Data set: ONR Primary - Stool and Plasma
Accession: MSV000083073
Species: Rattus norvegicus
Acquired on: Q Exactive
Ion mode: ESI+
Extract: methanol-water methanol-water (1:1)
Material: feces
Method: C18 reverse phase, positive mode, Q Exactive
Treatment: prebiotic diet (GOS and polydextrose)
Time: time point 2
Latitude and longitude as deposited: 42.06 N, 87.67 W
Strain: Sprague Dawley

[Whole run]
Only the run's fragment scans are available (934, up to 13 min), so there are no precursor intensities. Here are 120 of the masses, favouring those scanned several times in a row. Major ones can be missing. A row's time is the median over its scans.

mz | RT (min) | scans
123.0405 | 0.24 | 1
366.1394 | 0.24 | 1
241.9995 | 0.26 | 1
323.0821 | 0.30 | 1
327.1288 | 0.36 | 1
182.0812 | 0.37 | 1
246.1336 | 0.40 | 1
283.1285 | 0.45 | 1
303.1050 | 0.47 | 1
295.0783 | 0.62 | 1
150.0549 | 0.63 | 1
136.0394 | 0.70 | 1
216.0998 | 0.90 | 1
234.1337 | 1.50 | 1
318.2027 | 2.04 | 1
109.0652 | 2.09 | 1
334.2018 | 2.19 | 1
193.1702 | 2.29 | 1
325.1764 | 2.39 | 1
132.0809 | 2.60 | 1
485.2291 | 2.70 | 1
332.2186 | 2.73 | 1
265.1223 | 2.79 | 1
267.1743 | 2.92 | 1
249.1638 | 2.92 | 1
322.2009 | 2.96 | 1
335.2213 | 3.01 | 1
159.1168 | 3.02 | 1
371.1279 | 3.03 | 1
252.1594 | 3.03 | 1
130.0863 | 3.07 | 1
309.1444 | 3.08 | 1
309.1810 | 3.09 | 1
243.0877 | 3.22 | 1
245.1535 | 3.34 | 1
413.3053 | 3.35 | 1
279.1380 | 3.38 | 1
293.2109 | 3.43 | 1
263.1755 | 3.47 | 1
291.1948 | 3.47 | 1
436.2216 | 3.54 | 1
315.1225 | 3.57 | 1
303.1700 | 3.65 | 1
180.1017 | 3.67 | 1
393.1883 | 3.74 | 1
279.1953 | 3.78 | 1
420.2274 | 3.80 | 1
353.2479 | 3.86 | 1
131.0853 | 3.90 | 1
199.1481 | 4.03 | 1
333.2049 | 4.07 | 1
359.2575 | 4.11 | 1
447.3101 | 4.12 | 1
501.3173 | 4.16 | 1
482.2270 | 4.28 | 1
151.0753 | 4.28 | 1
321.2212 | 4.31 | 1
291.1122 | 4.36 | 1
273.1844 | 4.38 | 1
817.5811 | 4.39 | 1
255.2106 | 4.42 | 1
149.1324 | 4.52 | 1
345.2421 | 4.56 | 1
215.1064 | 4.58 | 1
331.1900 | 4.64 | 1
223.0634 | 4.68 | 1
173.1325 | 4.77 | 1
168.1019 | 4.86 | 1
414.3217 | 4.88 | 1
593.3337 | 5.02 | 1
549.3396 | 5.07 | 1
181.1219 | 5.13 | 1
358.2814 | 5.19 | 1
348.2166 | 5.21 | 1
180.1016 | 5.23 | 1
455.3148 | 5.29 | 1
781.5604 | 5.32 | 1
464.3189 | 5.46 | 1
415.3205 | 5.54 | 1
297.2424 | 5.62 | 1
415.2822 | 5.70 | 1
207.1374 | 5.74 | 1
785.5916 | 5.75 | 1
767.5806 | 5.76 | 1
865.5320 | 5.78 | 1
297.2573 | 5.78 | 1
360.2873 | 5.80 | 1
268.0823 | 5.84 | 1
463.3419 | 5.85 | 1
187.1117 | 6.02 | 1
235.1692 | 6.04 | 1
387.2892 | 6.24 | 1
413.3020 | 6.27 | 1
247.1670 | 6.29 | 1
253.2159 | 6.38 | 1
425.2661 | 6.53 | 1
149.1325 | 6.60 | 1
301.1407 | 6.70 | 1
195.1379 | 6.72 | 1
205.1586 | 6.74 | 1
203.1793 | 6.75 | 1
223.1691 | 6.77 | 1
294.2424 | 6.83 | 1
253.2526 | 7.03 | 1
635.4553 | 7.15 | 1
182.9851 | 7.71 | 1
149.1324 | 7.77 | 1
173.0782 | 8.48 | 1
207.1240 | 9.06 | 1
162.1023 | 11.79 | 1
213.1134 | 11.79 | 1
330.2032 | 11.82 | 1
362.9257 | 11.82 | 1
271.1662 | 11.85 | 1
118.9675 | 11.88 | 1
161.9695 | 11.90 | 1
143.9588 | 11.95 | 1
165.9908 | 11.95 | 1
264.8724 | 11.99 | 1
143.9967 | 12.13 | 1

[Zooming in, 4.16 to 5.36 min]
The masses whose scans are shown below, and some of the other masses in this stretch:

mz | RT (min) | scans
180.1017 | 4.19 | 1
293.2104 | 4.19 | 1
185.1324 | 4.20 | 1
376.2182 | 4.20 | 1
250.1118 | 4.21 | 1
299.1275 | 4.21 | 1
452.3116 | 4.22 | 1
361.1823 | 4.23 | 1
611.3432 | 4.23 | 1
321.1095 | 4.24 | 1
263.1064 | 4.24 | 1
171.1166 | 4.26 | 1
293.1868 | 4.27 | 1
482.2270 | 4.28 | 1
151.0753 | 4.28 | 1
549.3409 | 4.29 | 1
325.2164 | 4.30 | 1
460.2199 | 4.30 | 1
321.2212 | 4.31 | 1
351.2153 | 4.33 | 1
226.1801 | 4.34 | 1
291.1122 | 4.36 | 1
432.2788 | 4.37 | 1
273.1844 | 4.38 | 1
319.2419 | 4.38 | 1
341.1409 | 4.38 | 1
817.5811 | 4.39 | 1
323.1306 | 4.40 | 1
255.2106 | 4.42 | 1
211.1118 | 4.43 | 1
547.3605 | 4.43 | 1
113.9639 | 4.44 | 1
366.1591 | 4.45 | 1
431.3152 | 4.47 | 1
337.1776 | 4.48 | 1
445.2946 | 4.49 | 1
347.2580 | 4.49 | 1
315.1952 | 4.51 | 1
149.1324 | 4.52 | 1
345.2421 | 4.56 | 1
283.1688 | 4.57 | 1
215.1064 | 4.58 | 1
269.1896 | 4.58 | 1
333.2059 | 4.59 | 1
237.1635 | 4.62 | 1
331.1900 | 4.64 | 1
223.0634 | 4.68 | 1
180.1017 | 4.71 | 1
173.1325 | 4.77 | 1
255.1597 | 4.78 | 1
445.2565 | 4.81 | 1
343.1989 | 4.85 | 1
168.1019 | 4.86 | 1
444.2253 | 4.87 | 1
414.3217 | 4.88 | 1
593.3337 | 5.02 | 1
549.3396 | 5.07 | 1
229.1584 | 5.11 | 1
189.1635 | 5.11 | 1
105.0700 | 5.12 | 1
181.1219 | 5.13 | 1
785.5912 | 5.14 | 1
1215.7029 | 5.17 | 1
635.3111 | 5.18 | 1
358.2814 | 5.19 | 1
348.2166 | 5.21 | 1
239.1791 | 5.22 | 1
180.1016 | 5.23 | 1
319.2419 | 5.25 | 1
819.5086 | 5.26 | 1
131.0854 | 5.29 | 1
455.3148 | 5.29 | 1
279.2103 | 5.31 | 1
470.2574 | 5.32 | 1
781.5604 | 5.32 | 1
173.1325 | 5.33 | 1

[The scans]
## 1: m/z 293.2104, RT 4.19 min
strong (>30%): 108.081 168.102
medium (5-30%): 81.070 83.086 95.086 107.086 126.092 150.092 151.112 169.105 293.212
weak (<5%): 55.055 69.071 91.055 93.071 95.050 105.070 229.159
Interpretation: Composition C18H29O3+; not identified further. Much of the strong signal is not assigned to this ion.

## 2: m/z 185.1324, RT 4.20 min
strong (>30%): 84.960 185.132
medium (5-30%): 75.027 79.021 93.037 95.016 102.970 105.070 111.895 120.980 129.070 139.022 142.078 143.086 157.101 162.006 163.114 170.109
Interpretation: Composition C14H17+; not identified further.

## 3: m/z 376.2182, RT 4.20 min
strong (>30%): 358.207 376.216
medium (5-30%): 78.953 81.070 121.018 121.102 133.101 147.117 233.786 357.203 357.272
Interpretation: Ion formula probably C20H32NaO5+. The selected precursor is its M+1 isotope peak.

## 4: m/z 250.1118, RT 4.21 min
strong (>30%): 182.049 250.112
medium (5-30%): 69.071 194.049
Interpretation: [M+H]+ of C11H15N5S; best candidate, uncertain: N-(3-methylbut-2-enyl)-2-methylsulfanyl-7H-purin-6-amine, CSc1nc(NCC=C(C)C)c2[nH]cnc2n1.
Chance of each structure for C11H15N5S [M+H]+:
- N-(3-methylbut-2-enyl)-2-methylsulfanyl-7H-purin-6-amine, CSc1nc(NCC=C(C)C)c2[nH]cnc2n1: 0.62
- other: 0.38
Fragment ions:
- 250.112: precursor
- 194.049: C7H8N5S+ (loss of C4H8)
- 182.049: C6H8N5S+ (loss of C5H8)
- 69.071: C5H9+

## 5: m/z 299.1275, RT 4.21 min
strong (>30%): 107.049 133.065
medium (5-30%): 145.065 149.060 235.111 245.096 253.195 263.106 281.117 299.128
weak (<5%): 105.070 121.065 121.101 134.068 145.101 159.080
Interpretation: Level 2: Enterolactone | C18H18O4 | [M+H]+ | O=C1OCC(Cc2cccc(O)c2)C1Cc1cccc(O)c1. (Lignans, neolignans and related compounds / Furanoid lignans).
Fragment ions:
- 299.128: precursor
- 281.117: C18H17O3+ (loss of H2O)
- 263.106: C18H15O2+ (loss of 2 H2O)
- 245.096: C18H13O+ (loss of 3 H2O)
- 235.111: C17H15O+ (loss of CH2O2 + H2O)
- 159.080: C11H11O+
- 149.060: C9H9O2+
- 145.065: C10H9O+
- 133.065: C9H9O+
- 121.065: C8H9O+
- 107.049: C7H7O+ from *Cc1cccc(O)c1
- 105.070: C8H9+

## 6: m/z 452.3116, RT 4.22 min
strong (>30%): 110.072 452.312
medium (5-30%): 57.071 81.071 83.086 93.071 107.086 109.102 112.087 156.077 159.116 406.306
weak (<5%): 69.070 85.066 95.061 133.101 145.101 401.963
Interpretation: C24H42N3O5+; most likely C24H41N3O5 as [M+H]+. No structure assigned. Likely class: Carboxylic acids and derivatives.
Chance of each structure for C24H41N3O5 [M+H]+:
- O=C(O)CCCCCCCCCCCCCCCCC(=O)NC(Cc1cnc[nH]1)C(=O)O (in silico): 0.09
- O=C(CCCCCCCC1OC1CCCCCCCCO)NC(Cc1cnc[nH]1)C(=O)O (in silico): 0.05
- other: 0.86
Fragment ions:
- 452.312: precursor
- 406.306: C23H40N3O3+ (loss of CH2O2)
- 159.116: C12H15+
- 156.077: C6H10N3O2+
- 145.101: C11H13+
- 133.101: C10H13+
- 112.087: C5H10N3+
- 110.072: C5H8N3+
- 109.102: C8H13+
- 107.086: C8H11+
- 95.061: C5H7N2+
- 93.071: C7H9+
- 85.066: C5H9O+
- 83.086: C6H11+
- 81.071: C6H9+
- 69.070: C5H9+
- 57.071: C4H9+

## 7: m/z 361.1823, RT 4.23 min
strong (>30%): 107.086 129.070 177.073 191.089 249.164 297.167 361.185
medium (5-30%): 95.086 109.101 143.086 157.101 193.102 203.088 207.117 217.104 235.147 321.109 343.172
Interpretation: Neutral losses: H2O to 343.172, CH2O2 + H2O to 297.167. Fragments with one fitting formula: 157.101 C12H13+, 143.086 C11H11+, 129.070 C10H9+, 109.101 C8H13+, 107.086 C8H11+, 95.086 C7H11+. Formula candidates: C21H29O3S+ 0.12. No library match.

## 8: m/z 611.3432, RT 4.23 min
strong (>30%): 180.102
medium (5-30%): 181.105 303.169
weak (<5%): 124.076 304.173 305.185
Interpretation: Ion formula probably C33H47N4O7+. Likely class: Tetrapyrroles and derivatives.
Fragment ions:
- 180.102: C10H14NO2+
- 124.076: C7H10NO+

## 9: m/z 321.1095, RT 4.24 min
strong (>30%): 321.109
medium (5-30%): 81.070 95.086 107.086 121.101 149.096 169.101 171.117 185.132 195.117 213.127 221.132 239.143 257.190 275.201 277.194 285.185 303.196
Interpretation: Appears at about the same time as scan 5, and the two masses fit one molecule, C18H18O4, as [M+H]+ there and [M+Na]+ here. So this ion is probably C18H18NaO4+.
Chance of each structure for C18H18O4 [M+Na]+:
- metochalcone, COc1ccc(C=CC(=O)c2ccc(OC)cc2OC)cc1: 0.35
- 5,7-dimethoxy-8-methyl-2-phenyl-2,3-dihydrochromen-4-one, COc1cc(OC)c2c(c1C)OC(c1ccccc1)CC2=O: 0.05
- other: 0.60
Fragment ions:
- 321.109: precursor
- 213.127: C15H17O+
- 195.117: C15H15+
- 185.132: C14H17+
- 171.117: C13H15+
- 169.101: C13H13+
- 149.096: C10H13O+
- 121.101: C9H13+
- 107.086: C8H11+
- 95.086: C7H11+
- 81.070: C6H9+

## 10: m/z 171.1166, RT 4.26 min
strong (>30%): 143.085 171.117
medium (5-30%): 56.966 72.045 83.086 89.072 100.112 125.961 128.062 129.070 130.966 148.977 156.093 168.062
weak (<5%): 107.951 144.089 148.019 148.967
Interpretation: Composition C13H15+; not identified further. This scan alone may not settle the call.

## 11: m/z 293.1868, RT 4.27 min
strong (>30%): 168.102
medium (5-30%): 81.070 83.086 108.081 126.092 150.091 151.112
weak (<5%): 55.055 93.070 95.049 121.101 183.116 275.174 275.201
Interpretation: Ion formula probably C16H25N2O3+. This scan alone may not settle the call.
Fragment ions:
- 168.102: C9H14NO2+
- 151.112: C10H15O+
- 150.091: C9H12NO+
- 126.092: C7H12NO+
- 108.081: C7H10N+
- 83.086: C6H11+
- 81.070: C6H9+

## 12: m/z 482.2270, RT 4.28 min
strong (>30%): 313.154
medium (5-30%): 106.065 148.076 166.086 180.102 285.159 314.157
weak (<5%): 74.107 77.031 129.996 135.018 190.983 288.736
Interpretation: Fragments with one fitting formula: 148.076 C9H10NO+, 106.065 C7H8N+. Formula: undetermined. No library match.

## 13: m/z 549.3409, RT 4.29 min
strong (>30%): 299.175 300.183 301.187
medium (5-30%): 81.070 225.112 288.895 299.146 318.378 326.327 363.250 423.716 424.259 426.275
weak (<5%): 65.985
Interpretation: C32H45N4O4+; most likely C32H44N4O4 as [M+H]+. No structure assigned. This scan alone may not settle the call.
Fragment ions:
- 426.275: C25H36N3O3+
- 424.259: C25H34N3O3+
- 300.183: C18H24N2O2+•
- 299.175: C18H23N2O2+
- 225.112: C12H17O4+
- 81.070: C6H9+

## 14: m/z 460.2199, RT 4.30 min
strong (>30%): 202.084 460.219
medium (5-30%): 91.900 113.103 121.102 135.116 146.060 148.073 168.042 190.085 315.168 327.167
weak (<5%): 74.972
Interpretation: Ion formula probably C25H31N3NaO4+.
Fragment ions:
- 460.219: precursor
- 315.168: C16H24N2NaO3+
- 202.084: C10H13NNaO2+
- 190.085: C9H13NNaO2+
- 168.042: C9H7NNaO+
- 148.073: C7H11NNaO+
- 146.060: C9H8NO+
- 121.102: C9H13+

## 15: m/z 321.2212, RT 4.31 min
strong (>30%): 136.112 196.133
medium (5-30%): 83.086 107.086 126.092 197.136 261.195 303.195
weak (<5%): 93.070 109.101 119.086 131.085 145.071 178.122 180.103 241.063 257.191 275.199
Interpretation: Ion formula probably C23H29O+. This scan alone may not settle the call. Much of the strong signal is not assigned to this ion.

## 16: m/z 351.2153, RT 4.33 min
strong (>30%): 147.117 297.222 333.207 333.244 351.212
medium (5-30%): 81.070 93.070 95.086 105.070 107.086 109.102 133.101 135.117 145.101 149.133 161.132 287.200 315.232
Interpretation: Neutral losses: CH2O2 + H2O to 287.200. Fragments with one fitting formula: 161.132 C12H17+, 149.133 C11H17+, 147.117 C11H15+, 145.101 C11H13+, 135.117 C10H15+, 133.101 C10H13+, 109.102 C8H13+, 107.086 C8H11+, 105.070 C8H9+, 95.086 C7H11+, 93.070 C7H9+, 81.070 C6H9+. Formula: undetermined. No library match.

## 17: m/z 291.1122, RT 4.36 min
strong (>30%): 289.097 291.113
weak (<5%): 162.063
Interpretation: Formula candidates: C18H15N2O2+ 0.71. The first would be C18H14N2O2 as [M+H]+. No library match.

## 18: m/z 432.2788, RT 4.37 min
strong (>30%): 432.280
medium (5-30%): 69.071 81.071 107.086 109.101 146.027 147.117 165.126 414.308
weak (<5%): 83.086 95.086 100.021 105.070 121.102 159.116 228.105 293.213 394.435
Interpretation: Fragments with one fitting formula: 121.102 C9H13+, 109.101 C8H13+, 107.086 C8H11+, 105.070 C8H9+, 95.086 C7H11+. Formula: undetermined. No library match.

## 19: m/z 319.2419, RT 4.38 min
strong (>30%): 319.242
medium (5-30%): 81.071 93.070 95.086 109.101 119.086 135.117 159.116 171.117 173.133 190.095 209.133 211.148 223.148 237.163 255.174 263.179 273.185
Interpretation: Ion formula probably C24H31+.
Fragment ions:
- 319.242: precursor
- 263.179: C20H23+ (loss of C4H8)
- 223.148: C17H19+ (loss of C7H12)
- 211.148: C16H19+
- 209.133: C16H17+
- 173.133: C13H17+
- 171.117: C13H15+
- 159.116: C12H15+
- 135.117: C10H15+
- 119.086: C9H11+
- 109.101: C8H13+
- 95.086: C7H11+
- 93.070: C7H9+
- 81.071: C6H9+

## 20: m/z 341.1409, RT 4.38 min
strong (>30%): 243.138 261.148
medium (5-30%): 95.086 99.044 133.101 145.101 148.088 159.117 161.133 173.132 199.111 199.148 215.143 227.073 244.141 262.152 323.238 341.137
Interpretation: Fragments with one fitting formula: 173.132 C13H17+, 161.133 C12H17+, 159.117 C12H15+, 145.101 C11H13+, 133.101 C10H13+, 99.044 C5H7O2+, 95.086 C7H11+. Formula: undetermined. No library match.

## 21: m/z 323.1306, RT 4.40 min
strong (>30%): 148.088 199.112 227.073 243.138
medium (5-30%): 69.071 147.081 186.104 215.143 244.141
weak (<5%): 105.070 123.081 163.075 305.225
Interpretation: Formula candidates: C17H23O4S+ 0.69. The first would be C17H22O4S as [M+H]+. Under C17H23O4S+: fragment formulas: 243.138 C16H19O2+, 227.073 C11H15O3S+, 215.143 C15H19O+, 199.112 C14H15O+, 163.075 C10H11O2+, 147.081 C10H11O+, 69.071 C5H9+. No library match.

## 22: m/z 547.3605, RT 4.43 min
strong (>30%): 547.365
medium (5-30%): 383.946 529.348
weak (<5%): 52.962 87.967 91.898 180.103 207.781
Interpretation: Ion formula probably C30H52NaO7+. This scan alone may not settle the call.

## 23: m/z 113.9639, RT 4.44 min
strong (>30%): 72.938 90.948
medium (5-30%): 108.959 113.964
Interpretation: Probably not a sample metabolite as such: iron adduct ion, FeC2H4NO+.

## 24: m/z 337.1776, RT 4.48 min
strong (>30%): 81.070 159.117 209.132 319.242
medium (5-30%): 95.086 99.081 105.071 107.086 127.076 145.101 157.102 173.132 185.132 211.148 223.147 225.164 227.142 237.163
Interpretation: Ion formula probably C20H26NaO3+. This scan alone may not settle the call.
Chance of each structure for C20H26O3 [M+Na]+:
- 4-Oxoretinoic acid, CC(C=CC1=C(C)C(=O)CCC1(C)C)=CC=CC(C)=CC(=O)O: 0.07
- Estradiol acetate, CC(=O)Oc1ccc2c(c1)CCC1C2CCC2(C)C(O)CCC12: 0.05
- other: 0.88
Fragment ions:
- 225.164: C17H21+
- 211.148: C16H19+
- 209.132: C16H17+
- 185.132: C14H17+
- 173.132: C13H17+
- 159.117: C12H15+
- 157.102: C12H13+
- 145.101: C11H13+
- 127.076: C7H11O2+
- 107.086: C8H11+
- 105.071: C8H9+
- 99.081: C6H11O+
- 95.086: C7H11+
- 81.070: C6H9+

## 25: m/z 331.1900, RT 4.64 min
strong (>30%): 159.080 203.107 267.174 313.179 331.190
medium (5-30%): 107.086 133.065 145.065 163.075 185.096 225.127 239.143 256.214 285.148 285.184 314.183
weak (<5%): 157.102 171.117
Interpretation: [M+H]+ of C20H26O4; probably 15-Hydroxy-7-oxodehydroabietic acid, CC(C)(O)c1ccc2c(c1)C(=O)CC1C(C)(C(=O)O)CCCC21C or a near isomer. Likely class: Prenol lipids.
Chance of each structure for C20H26O4 [M+H]+:
- 15-Hydroxy-7-oxodehydroabietic acid, CC(C)(O)c1ccc2c(c1)C(=O)CC1C(C)(C(=O)O)CCCC21C: 0.47
- CC(CO)c1ccc2c(c1)C(=O)CC1C(C)(C(=O)O)CCCC21C (in silico): 0.03
- other: 0.50
Fragment ions:
- 331.190: precursor
- 313.179: C20H25O3+ (loss of H2O)
- 267.174: C19H23O+ (loss of CH2O2 + H2O)
- 239.143: C17H19O+ (loss of C3H8O3)
- 225.127: C16H17O+
- 203.107: C13H15O2+
- 185.096: C13H13O+
- 171.117: C13H15+
- 163.075: C10H11O2+
- 159.080: C11H11O+
- 157.102: C12H13+
- 145.065: C10H9O+
- 133.065: C9H9O+
- 107.086: C8H11+

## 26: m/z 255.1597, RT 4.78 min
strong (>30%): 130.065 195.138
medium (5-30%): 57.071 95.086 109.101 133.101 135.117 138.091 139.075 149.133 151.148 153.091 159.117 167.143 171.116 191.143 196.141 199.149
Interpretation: C14H23O4+; most likely C14H22O4 as [M+H]+. No structure assigned. This scan alone may not settle the call.
Fragment ions:
- 195.138: C12H19O2+ (loss of C2H4O2)
- 191.143: C13H19O+ (loss of CH2O2 + H2O)
- 167.143: C11H19O+ (loss of C3H4O3)
- 159.117: C12H15+
- 153.091: C9H13O2+
- 151.148: C11H19+
- 149.133: C11H17+
- 139.075: C8H11O2+
- 135.117: C10H15+
- 133.101: C10H13+
- 109.101: C8H13+
- 95.086: C7H11+
- 57.071: C4H9+

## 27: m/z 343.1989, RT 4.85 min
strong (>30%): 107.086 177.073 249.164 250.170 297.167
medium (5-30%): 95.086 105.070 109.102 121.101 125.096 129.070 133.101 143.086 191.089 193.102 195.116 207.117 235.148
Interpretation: Fragments with one fitting formula: 143.086 C11H11+, 133.101 C10H13+, 129.070 C10H9+, 125.096 C8H13O+, 121.101 C9H13+, 109.102 C8H13+, 107.086 C8H11+, 105.070 C8H9+, 95.086 C7H11+. Formula: undetermined. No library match.

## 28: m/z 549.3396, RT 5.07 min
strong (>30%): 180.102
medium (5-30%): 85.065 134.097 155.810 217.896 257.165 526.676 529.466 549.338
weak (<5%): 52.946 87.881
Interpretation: Fragments with one fitting formula: 134.097 C9H12N+, 85.065 C5H9O+. Formula: undetermined. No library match.

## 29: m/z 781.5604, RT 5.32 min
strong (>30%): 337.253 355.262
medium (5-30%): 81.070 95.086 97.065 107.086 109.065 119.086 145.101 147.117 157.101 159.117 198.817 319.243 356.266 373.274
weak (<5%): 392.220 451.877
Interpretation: Composition C48H77O8+; not identified further.

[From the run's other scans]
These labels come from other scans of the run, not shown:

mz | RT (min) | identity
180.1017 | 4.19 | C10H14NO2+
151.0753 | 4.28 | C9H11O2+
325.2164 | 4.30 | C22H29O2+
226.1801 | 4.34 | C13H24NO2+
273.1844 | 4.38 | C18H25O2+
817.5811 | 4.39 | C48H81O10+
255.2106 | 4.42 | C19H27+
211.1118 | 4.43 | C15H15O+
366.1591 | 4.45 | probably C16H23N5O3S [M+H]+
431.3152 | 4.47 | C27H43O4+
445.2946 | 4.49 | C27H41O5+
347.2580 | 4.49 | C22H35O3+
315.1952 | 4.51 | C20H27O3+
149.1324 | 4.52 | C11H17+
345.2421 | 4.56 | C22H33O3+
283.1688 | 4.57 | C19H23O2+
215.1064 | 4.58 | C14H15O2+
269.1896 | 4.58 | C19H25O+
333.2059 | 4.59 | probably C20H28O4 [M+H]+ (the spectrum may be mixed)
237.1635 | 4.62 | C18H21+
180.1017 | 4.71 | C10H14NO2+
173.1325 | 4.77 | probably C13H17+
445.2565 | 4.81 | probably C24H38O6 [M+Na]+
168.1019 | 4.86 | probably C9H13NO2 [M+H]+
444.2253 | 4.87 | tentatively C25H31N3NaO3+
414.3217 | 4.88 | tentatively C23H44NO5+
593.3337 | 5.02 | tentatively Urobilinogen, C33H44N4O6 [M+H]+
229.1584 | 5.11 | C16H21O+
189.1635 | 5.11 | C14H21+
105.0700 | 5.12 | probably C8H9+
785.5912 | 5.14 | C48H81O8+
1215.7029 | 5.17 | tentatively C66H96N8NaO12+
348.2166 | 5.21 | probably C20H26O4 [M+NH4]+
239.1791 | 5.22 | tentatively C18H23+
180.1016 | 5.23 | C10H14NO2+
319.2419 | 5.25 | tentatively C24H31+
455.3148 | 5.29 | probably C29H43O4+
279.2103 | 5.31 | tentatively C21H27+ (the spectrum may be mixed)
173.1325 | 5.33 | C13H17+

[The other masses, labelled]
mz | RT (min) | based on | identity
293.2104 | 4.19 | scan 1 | probably C18H29O3+ (the spectrum may be mixed)
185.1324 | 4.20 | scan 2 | probably C14H17+
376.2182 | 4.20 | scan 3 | perhaps an isotope peak of C20H32NaO5+
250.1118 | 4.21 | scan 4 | tentatively N-(3-methylbut-2-enyl)-2-methylsulfanyl-7H-purin-6-amine, C11H15N5S [M+H]+
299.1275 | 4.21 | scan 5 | putatively Enterolactone, C18H18O4 [M+H]+
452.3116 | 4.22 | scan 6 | probably C24H41N3O5 [M+H]+
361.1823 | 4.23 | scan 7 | unknown
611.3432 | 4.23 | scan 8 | tentatively C33H47N4O7+
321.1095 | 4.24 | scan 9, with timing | probably [M+Na]+ of the molecule that gives 299.1275 (putatively Enterolactone)
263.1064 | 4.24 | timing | probably [M+H-2H2O]+ of the molecule that gives 299.1275 (putatively Enterolactone)
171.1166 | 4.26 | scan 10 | probably C13H15+
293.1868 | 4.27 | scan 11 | tentatively C16H25N2O3+
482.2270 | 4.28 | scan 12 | unknown
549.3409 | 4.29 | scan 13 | probably C32H44N4O4 [M+H]+
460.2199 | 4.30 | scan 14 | tentatively C25H31N3NaO4+
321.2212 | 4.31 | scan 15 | tentatively C23H29O+ (the spectrum may be mixed)
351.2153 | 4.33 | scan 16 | unknown
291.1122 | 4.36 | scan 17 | unknown
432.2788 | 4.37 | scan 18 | unknown
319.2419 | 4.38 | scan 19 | tentatively C24H31+
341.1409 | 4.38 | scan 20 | unknown
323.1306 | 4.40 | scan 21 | unknown
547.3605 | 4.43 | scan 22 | tentatively C30H52NaO7+
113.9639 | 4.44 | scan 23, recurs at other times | probably an iron adduct ion (perhaps background, or a peak's tail)
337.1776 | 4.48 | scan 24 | tentatively C20H26NaO3+
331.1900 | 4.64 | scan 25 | likely 15-Hydroxy-7-oxodehydroabietic acid or an isomer, C20H26O4 [M+H]+
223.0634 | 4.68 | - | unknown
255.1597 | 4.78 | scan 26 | probably C14H22O4 [M+H]+
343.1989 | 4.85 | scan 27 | unknown
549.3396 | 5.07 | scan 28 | unknown
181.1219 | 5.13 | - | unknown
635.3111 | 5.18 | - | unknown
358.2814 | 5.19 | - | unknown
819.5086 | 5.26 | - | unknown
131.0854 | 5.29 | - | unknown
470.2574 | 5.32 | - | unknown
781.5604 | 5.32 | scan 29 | probably C48H77O8+

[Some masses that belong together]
- At 4.21 min, 3 masses probably come from one molecule, putatively Enterolactone (C18H18O4): 299.1275 [M+H]+, 321.1095 [M+Na]+ and 263.1064 [M+H-2H2O]+.